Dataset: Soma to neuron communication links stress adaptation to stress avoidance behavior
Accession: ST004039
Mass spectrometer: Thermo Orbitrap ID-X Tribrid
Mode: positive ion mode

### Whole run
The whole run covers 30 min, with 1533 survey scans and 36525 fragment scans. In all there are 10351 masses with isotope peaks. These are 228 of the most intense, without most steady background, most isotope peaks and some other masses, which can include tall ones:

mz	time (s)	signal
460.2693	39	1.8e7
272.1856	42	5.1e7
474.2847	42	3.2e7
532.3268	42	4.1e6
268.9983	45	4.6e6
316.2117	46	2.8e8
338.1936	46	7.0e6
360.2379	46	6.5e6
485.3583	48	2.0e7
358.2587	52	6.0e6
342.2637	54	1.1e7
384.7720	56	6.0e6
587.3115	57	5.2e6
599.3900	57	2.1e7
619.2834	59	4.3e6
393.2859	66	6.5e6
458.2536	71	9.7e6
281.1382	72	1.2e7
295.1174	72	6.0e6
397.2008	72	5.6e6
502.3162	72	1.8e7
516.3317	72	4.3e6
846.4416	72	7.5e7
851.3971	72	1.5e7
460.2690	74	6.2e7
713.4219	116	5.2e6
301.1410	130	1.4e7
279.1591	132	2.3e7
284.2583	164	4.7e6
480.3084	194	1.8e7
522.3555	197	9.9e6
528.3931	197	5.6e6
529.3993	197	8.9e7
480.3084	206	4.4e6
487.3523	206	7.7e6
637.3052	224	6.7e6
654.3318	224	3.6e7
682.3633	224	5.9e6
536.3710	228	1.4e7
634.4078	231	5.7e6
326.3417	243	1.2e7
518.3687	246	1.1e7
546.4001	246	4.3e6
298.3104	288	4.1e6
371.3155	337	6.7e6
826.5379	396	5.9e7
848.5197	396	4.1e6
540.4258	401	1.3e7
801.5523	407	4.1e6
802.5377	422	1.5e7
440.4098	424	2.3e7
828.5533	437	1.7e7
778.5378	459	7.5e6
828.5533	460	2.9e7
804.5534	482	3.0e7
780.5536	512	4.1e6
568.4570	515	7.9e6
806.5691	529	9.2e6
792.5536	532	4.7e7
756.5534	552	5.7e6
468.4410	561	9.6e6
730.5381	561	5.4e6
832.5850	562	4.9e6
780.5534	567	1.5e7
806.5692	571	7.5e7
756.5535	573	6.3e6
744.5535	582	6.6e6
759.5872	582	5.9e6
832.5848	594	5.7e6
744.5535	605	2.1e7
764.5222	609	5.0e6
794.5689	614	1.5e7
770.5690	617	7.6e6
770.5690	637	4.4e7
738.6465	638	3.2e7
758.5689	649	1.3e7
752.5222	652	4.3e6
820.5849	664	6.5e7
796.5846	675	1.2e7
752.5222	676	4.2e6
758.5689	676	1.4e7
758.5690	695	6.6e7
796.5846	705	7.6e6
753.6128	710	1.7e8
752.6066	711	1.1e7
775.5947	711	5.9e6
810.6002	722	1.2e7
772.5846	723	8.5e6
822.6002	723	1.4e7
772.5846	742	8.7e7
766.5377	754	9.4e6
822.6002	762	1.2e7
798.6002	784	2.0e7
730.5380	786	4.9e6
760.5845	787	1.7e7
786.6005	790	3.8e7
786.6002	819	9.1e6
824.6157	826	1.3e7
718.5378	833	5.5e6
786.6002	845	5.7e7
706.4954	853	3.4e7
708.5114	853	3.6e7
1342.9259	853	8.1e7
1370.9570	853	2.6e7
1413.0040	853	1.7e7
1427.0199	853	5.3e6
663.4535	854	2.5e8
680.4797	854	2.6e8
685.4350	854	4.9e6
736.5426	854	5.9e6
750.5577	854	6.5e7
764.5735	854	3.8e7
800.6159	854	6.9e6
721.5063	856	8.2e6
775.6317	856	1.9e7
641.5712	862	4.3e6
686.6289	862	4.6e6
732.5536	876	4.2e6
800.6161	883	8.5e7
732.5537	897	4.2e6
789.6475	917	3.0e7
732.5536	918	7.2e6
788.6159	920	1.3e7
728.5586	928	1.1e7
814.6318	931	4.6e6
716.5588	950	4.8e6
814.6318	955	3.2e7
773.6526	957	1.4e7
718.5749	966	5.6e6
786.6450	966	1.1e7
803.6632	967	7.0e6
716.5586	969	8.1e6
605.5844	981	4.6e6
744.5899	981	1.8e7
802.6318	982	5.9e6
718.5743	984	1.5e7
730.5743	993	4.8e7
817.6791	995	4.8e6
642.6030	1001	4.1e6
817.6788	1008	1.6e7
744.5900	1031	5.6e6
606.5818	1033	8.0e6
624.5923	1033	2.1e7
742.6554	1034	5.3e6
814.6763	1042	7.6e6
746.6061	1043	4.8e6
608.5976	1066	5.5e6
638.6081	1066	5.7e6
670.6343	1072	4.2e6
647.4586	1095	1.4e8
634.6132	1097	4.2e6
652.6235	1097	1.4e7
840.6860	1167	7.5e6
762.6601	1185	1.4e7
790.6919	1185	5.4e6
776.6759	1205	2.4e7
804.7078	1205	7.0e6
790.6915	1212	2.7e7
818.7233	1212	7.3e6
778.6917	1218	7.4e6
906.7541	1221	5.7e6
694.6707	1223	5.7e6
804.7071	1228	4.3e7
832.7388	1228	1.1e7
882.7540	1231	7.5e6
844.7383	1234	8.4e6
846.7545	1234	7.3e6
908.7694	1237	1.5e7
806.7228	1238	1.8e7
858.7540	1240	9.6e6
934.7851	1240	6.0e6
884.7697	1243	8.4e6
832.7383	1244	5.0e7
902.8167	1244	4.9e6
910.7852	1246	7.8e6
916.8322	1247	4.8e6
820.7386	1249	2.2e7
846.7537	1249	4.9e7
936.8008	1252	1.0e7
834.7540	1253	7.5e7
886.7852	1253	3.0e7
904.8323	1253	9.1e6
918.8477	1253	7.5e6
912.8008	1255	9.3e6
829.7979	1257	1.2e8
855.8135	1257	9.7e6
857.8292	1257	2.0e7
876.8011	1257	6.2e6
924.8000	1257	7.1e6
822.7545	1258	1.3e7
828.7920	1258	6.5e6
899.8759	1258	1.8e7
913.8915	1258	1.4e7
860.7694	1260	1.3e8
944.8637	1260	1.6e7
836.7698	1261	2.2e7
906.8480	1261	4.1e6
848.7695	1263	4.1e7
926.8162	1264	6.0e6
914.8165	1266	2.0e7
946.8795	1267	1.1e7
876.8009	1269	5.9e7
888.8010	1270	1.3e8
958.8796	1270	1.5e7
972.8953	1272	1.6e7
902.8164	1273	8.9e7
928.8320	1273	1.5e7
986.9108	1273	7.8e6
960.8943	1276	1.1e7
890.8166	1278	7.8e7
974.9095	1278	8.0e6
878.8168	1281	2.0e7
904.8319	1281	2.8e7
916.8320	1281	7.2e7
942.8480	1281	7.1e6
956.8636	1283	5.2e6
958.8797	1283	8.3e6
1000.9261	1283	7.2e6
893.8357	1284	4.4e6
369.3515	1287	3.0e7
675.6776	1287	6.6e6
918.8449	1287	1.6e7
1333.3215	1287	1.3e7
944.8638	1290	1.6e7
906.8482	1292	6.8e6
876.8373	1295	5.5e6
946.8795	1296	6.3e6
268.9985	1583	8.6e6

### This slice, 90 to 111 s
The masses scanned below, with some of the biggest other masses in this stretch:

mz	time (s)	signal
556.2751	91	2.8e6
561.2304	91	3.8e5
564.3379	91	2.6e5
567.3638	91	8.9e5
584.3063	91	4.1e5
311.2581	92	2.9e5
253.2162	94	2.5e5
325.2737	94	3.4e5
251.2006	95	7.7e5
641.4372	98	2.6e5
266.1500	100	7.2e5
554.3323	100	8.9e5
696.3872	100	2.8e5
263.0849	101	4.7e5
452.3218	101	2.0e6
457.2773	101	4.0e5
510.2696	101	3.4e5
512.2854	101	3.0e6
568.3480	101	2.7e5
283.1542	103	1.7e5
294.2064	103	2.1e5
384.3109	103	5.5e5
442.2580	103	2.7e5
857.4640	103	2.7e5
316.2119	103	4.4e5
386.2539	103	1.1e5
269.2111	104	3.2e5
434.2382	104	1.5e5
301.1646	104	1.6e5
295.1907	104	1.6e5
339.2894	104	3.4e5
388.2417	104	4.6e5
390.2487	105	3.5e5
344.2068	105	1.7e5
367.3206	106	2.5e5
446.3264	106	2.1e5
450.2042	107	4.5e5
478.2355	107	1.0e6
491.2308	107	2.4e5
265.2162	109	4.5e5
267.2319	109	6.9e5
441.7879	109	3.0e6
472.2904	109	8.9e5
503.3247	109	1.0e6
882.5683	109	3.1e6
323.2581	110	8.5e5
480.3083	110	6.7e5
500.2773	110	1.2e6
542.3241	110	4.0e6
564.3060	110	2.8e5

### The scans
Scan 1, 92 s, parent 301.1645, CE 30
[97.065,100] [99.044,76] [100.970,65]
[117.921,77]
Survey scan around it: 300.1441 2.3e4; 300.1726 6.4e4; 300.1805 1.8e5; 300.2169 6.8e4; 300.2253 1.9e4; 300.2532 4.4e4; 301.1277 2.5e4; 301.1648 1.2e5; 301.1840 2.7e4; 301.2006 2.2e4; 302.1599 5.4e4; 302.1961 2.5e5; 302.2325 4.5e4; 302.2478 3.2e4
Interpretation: Ion formula probably C15H25O6+. Confidence 0.66.
Peak formulas, by exact mass: m/z 99.044 C5H7O2+; m/z 97.065 C6H9O+
Candidates for C15H24O6 [M+H]+, with the chance of each: C=CC(=O)OCCOCC(C)(C)COCCOC(=O)C=C, p=0.26; something else, p=0.74

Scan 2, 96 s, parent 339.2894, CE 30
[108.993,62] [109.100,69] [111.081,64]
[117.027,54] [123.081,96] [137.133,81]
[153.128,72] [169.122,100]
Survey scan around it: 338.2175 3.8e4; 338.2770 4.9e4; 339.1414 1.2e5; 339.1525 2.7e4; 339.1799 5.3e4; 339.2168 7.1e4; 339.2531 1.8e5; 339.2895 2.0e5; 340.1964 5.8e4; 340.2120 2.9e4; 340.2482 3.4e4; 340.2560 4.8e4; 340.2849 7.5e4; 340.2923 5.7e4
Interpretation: Tentatively Glycidyl oleate, CCCCCCCCC=CCCCCCCCC(=O)OCC1CO1 or a related isomer (C21H38O3, [M+H]+). Confidence 0.53. The spectrum may be mixed.
Peak formulas, by exact mass: m/z 169.122 C10H17O2+; m/z 153.128 C10H17O+; m/z 137.133 C10H17+; m/z 123.081 C8H11O+; m/z 111.081 C7H11O+; m/z 109.100 C8H13+

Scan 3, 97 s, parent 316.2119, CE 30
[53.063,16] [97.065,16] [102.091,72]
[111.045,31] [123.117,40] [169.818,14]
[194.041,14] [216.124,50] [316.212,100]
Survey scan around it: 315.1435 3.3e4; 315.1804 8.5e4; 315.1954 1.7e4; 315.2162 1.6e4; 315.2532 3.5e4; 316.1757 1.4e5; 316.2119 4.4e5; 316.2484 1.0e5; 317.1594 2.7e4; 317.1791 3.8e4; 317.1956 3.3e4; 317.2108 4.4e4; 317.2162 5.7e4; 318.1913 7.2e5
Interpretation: [M+H]+ of C16H29NO5; best candidate, uncertain: COC(=O)CCC(=O)OCCN1C(C)(C)CC(O)CC1(C)C. Confidence 0.61.
Peak formulas, by exact mass: m/z 316.212 C16H30NO5+ (precursor); m/z 123.117 C9H15+; m/z 111.045 C6H7O2+; m/z 102.091 C5H12NO+; m/z 97.065 C6H9O+
Candidates for C16H29NO5 [M+H]+, with the chance of each: COC(=O)CCC(=O)OCCN1C(C)(C)CC(O)CC1(C)C, p=0.61; something else, p=0.39

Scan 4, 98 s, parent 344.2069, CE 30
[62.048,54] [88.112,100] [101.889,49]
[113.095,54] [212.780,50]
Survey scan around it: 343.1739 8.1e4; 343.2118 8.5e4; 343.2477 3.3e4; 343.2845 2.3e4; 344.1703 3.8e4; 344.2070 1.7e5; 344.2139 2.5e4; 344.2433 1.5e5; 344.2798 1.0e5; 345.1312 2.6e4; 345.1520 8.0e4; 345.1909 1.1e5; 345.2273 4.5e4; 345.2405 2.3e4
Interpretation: Ion formula probably C17H30NO6+. This scan alone may not settle the call. Confidence 0.89. The spectrum may be mixed.
Peak formulas, by exact mass: m/z 113.095 C7H13O+; m/z 88.112 C5H14N+

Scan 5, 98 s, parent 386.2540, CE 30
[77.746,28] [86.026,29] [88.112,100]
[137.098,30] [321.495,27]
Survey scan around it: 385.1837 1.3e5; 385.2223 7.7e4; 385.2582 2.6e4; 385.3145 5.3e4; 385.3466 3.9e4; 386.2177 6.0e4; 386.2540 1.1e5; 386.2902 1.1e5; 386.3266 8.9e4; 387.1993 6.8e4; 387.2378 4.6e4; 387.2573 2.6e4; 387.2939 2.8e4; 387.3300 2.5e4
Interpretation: Ion formula probably C20H36NO6+. This scan alone may not settle the call. Much of the strong signal is not assigned to this ion. The spectrum may be mixed.

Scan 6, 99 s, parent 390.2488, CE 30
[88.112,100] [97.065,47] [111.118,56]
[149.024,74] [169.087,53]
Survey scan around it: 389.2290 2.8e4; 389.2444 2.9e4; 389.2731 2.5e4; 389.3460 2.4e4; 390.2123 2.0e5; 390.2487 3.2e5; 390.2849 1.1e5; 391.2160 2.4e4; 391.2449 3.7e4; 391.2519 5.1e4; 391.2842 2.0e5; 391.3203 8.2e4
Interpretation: Ion formula probably C19H36NO7+. This scan alone may not settle the call. Confidence 0.86. The spectrum may be mixed.
Peak formulas, by exact mass: m/z 149.024 C8H5O3+; m/z 97.065 C6H9O+; m/z 88.112 C5H14N+

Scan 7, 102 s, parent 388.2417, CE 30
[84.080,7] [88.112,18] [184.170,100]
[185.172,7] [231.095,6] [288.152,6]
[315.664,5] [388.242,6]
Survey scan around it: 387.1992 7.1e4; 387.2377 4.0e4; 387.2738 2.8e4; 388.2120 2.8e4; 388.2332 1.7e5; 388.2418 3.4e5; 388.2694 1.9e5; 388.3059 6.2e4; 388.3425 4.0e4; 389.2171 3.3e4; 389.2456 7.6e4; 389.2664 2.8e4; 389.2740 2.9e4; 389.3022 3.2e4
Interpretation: Ranked ion formulas (unconfirmed): C22H34N3OS+ 0.84. Top candidate: [M+H]+ of C22H33N3OS. Assuming C22H34N3OS+: fragment formulas: 288.152 C16H22N3S+, 231.095 C13H15N2S+, 184.170 C11H22NO+, 88.112 C5H14N+, 84.080 C5H10N+. The spectrum may be mixed.

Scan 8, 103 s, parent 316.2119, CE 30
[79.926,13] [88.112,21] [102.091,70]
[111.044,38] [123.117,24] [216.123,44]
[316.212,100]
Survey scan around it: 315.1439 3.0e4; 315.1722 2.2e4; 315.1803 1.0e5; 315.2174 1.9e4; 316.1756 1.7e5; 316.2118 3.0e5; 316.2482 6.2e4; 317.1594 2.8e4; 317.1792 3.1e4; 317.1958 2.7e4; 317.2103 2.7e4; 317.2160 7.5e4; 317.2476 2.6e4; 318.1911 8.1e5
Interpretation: [M+H]+ of C16H29NO5; best candidate, uncertain: COC(=O)CCC(=O)OCCN1C(C)(C)CC(O)CC1(C)C. Confidence 0.60.
Peak formulas, by exact mass: m/z 316.212 C16H30NO5+ (precursor); m/z 216.123 C10H18NO4+; m/z 123.117 C9H15+; m/z 111.044 C6H7O2+; m/z 102.091 C5H12NO+; m/z 88.112 C5H14N+
Candidates for C16H29NO5 [M+H]+, with the chance of each: COC(=O)CCC(=O)OCCN1C(C)(C)CC(O)CC1(C)C, p=0.60; something else, p=0.40

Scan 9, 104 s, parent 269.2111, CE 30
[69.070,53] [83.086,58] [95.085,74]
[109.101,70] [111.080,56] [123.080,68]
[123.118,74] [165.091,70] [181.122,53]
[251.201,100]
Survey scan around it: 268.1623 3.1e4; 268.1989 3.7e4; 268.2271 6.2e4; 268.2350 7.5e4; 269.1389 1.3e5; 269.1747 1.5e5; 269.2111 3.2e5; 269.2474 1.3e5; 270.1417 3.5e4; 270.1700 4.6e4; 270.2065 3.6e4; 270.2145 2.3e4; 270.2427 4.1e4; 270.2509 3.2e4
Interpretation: [M+H]+ of C16H28O3; best candidate, uncertain: COC(C)(C)CCCC(C)CC=CC(C)=CC(=O)O. Confidence 0.62. The spectrum may be mixed.
Peak formulas, by exact mass: m/z 251.201 C16H27O2+ (loss of H2O); m/z 181.122 C11H17O2+ (loss of C5H12O); m/z 123.080 C8H11O+; m/z 111.080 C7H11O+; m/z 109.101 C8H13+; m/z 95.085 C7H11+; m/z 83.086 C6H11+; m/z 69.070 C5H9+
Candidates for C16H28O3 [M+H]+, with the chance of each: COC(C)(C)CCCC(C)CC=CC(C)=CC(=O)O, p=0.62; something else, p=0.38

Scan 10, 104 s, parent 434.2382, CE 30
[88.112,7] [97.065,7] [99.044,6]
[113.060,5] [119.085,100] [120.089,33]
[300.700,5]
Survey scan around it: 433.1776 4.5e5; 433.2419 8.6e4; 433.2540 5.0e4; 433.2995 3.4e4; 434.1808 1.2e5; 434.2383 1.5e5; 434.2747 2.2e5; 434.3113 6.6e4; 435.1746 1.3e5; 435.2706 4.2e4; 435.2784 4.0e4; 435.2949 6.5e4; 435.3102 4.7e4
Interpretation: Fragments with one fitting formula: 119.085 C9H11+, 97.065 C6H9O+, 88.112 C5H14N+. The spectrum may be mixed.

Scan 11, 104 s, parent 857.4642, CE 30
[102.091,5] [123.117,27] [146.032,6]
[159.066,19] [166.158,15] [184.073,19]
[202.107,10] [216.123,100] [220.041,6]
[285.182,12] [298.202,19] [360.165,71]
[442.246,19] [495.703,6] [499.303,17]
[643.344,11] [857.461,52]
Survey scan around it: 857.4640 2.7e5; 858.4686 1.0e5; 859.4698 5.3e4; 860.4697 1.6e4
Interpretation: Fragments with one fitting formula: 166.158 C11H20N+, 159.066 C8H7N4+, 123.117 C9H15+, 102.091 C5H12NO+.

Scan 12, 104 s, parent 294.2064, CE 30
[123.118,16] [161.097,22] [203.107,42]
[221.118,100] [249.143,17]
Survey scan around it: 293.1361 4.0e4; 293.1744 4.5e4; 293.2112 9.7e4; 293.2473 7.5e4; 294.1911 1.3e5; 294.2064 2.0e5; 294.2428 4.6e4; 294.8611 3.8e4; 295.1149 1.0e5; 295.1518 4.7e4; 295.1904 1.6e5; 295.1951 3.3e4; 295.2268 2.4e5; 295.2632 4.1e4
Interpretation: Composition C17H28NO3+; not identified further. Confidence 1.00.
Peak formulas, by exact mass: m/z 221.118 C13H17O3+ (loss of C4H11N); m/z 123.118 C9H15+

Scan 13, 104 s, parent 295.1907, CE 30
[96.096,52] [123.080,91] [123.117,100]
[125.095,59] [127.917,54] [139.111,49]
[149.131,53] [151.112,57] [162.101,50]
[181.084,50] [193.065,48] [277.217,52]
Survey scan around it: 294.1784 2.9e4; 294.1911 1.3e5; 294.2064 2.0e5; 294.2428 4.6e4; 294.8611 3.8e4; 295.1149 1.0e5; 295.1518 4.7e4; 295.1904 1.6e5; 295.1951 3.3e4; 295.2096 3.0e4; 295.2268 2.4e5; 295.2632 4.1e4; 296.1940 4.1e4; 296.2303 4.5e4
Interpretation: Composition C17H27O4+; not identified further. This scan alone may not settle the call. The spectrum may be mixed.

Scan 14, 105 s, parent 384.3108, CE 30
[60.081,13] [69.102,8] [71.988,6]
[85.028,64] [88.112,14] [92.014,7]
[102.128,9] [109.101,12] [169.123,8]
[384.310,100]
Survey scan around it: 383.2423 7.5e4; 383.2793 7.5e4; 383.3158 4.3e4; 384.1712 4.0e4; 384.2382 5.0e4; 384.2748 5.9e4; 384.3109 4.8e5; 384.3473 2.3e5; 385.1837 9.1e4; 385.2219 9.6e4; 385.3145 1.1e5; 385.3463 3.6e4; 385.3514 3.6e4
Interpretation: Composition C22H42NO4+; not identified further. Confidence 1.00. Likely class: Fatty Acyls.
Peak formulas, by exact mass: m/z 384.310 C22H42NO4+ (precursor); m/z 169.123 C10H17O2+; m/z 109.101 C8H13+; m/z 102.128 C6H16N+; m/z 88.112 C5H14N+; m/z 85.028 C4H5O2+; m/z 60.081 C3H10N+

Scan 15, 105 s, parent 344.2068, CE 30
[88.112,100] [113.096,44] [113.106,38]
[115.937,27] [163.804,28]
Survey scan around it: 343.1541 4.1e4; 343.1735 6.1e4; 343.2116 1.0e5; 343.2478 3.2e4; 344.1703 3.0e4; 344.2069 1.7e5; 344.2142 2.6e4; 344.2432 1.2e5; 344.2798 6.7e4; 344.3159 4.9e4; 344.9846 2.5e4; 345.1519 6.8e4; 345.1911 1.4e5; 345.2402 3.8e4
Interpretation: Ion formula probably C17H30NO6+. Another ion of the same compound would help confirm this. Confidence 0.83. The spectrum may be mixed.
Peak formulas, by exact mass: m/z 113.096 C7H13O+; m/z 88.112 C5H14N+

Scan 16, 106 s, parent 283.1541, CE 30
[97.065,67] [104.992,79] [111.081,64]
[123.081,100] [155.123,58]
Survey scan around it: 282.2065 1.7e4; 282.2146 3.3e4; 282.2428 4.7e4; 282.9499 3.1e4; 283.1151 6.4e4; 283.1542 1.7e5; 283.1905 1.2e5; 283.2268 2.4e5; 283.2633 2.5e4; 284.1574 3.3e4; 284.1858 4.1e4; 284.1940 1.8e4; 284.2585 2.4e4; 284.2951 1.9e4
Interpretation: Composition C15H23O5+; not identified further. Confidence 0.91.
Peak formulas, by exact mass: m/z 123.081 C8H11O+; m/z 111.081 C7H11O+; m/z 97.065 C6H9O+

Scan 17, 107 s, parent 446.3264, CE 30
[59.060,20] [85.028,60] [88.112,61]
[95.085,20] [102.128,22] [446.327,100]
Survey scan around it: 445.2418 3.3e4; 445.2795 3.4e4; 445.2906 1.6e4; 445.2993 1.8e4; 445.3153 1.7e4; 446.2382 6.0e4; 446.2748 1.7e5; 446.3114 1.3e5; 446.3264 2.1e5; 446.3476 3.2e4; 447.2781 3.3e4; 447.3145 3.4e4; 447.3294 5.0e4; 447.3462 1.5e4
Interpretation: Ion formula probably C27H44NO4+. Confidence 0.72. The spectrum may be mixed.
Peak formulas, by exact mass: m/z 446.327 C27H44NO4+ (precursor); m/z 102.128 C6H16N+; m/z 95.085 C7H11+; m/z 88.112 C5H14N+; m/z 85.028 C4H5O2+

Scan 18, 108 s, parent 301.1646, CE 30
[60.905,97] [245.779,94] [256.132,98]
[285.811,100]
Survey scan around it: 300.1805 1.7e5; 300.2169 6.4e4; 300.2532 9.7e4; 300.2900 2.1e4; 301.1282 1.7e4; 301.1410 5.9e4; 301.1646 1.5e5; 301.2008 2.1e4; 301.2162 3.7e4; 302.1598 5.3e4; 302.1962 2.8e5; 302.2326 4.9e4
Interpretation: Composition C15H25O6+; not identified further. Another ion of the same compound would help confirm this.

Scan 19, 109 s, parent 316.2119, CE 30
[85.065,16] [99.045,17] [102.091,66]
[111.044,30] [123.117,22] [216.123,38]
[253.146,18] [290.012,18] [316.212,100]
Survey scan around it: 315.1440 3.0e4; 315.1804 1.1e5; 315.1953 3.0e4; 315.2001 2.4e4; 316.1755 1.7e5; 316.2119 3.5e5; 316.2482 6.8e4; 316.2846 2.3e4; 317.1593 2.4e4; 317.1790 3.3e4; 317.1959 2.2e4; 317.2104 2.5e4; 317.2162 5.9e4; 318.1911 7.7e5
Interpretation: Ion formula probably C16H30NO5+. Confidence 0.74.
Peak formulas, by exact mass: m/z 316.212 C16H30NO5+ (precursor); m/z 216.123 C10H18NO4+; m/z 123.117 C9H15+; m/z 111.044 C6H7O2+; m/z 102.091 C5H12NO+; m/z 99.045 C5H7O2+; m/z 85.065 C5H9O+
Candidates for C16H29NO5 [M+H]+, with the chance of each: COC(=O)CCC(=O)OCCN1C(C)(C)CC(O)CC1(C)C, p=0.39; C=C(CC(=O)OC)OOCCN1C(C)(C)CC(O)CC1(C)C, p=0.04; something else, p=0.57

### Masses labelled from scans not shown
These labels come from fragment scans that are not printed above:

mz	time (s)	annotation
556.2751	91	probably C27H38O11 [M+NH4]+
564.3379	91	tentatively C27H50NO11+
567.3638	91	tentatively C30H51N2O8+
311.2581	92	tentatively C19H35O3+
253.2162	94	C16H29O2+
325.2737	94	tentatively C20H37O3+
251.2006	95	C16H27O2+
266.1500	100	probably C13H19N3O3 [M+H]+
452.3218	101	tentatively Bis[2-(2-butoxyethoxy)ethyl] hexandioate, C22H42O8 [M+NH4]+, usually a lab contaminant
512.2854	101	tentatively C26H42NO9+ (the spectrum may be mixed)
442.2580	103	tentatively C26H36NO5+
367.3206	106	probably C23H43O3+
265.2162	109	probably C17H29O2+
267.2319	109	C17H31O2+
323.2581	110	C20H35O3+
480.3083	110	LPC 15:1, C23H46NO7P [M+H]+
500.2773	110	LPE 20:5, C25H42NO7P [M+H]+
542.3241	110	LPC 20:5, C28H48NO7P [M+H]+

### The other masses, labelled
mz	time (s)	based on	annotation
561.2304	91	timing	probably [M+Na]+ of the molecule that gives 556.2751 (C27H38O11)
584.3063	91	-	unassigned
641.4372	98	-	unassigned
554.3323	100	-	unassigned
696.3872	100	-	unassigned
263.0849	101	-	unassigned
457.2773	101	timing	probably [M+Na]+ of the molecule that gives 452.3218 (tentatively Bis[2-(2-butoxyethoxy)ethyl] hexandioate), usually a lab contaminant
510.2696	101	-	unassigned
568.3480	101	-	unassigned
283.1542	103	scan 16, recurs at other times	C15H23O5+ (perhaps background, or a peak's tail)
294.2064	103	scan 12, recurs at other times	C17H28NO3+ (perhaps background, or a peak's tail)
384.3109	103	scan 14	C22H42NO4+
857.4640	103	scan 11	unassigned
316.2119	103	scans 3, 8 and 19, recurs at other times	tentatively COC(=O)CCC(=O)OCCN1C(C)(C)CC(O)CC1(C)C, C16H29NO5 [M+H]+, usually a lab contaminant (perhaps background, or a peak's tail)
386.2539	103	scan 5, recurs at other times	tentatively C20H36NO6+ (the spectrum may be mixed) (perhaps background, or a peak's tail)
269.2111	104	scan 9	tentatively COC(C)(C)CCCC(C)CC=CC(C)=CC(=O)O, C16H28O3 [M+H]+ (the spectrum may be mixed)
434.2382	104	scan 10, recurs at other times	unassigned (perhaps background, or a peak's tail)
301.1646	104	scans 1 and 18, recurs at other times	tentatively C15H25O6+ (perhaps background, or a peak's tail)
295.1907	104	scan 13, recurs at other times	probably C17H27O4+ (the spectrum may be mixed) (perhaps background, or a peak's tail)
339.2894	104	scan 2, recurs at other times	tentatively Glycidyl oleate or an isomer, C21H38O3 [M+H]+ (the spectrum may be mixed), usually a lab contaminant (perhaps background, or a peak's tail)
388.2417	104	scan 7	unassigned
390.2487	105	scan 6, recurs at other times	tentatively C19H36NO7+ (the spectrum may be mixed) (perhaps background, or a peak's tail)
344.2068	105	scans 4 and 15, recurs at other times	tentatively C17H30NO6+ (the spectrum may be mixed) (perhaps background, or a peak's tail)
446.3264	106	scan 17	tentatively C27H44NO4+ (the spectrum may be mixed)
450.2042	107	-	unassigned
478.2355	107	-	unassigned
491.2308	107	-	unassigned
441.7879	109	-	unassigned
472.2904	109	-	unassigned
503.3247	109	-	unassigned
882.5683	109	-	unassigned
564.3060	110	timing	probably [M+Na]+ of the molecule that gives 542.3241 (LPC 20:5)

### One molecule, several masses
- At 91 s, 2 masses probably come from one molecule, C27H38O11: 556.2751 [M+NH4]+ and 561.2304 [M+Na]+.
- At 101 s, 2 masses probably come from one molecule, tentatively Bis[2-(2-butoxyethoxy)ethyl] hexandioate (C22H42O8), usually a lab contaminant: 452.3218 [M+NH4]+ and 457.2773 [M+Na]+.
- At 110 s, 2 masses probably come from one molecule, LPC 20:5 (C28H48NO7P): 542.3241 [M+H]+ and 564.3060 [M+Na]+.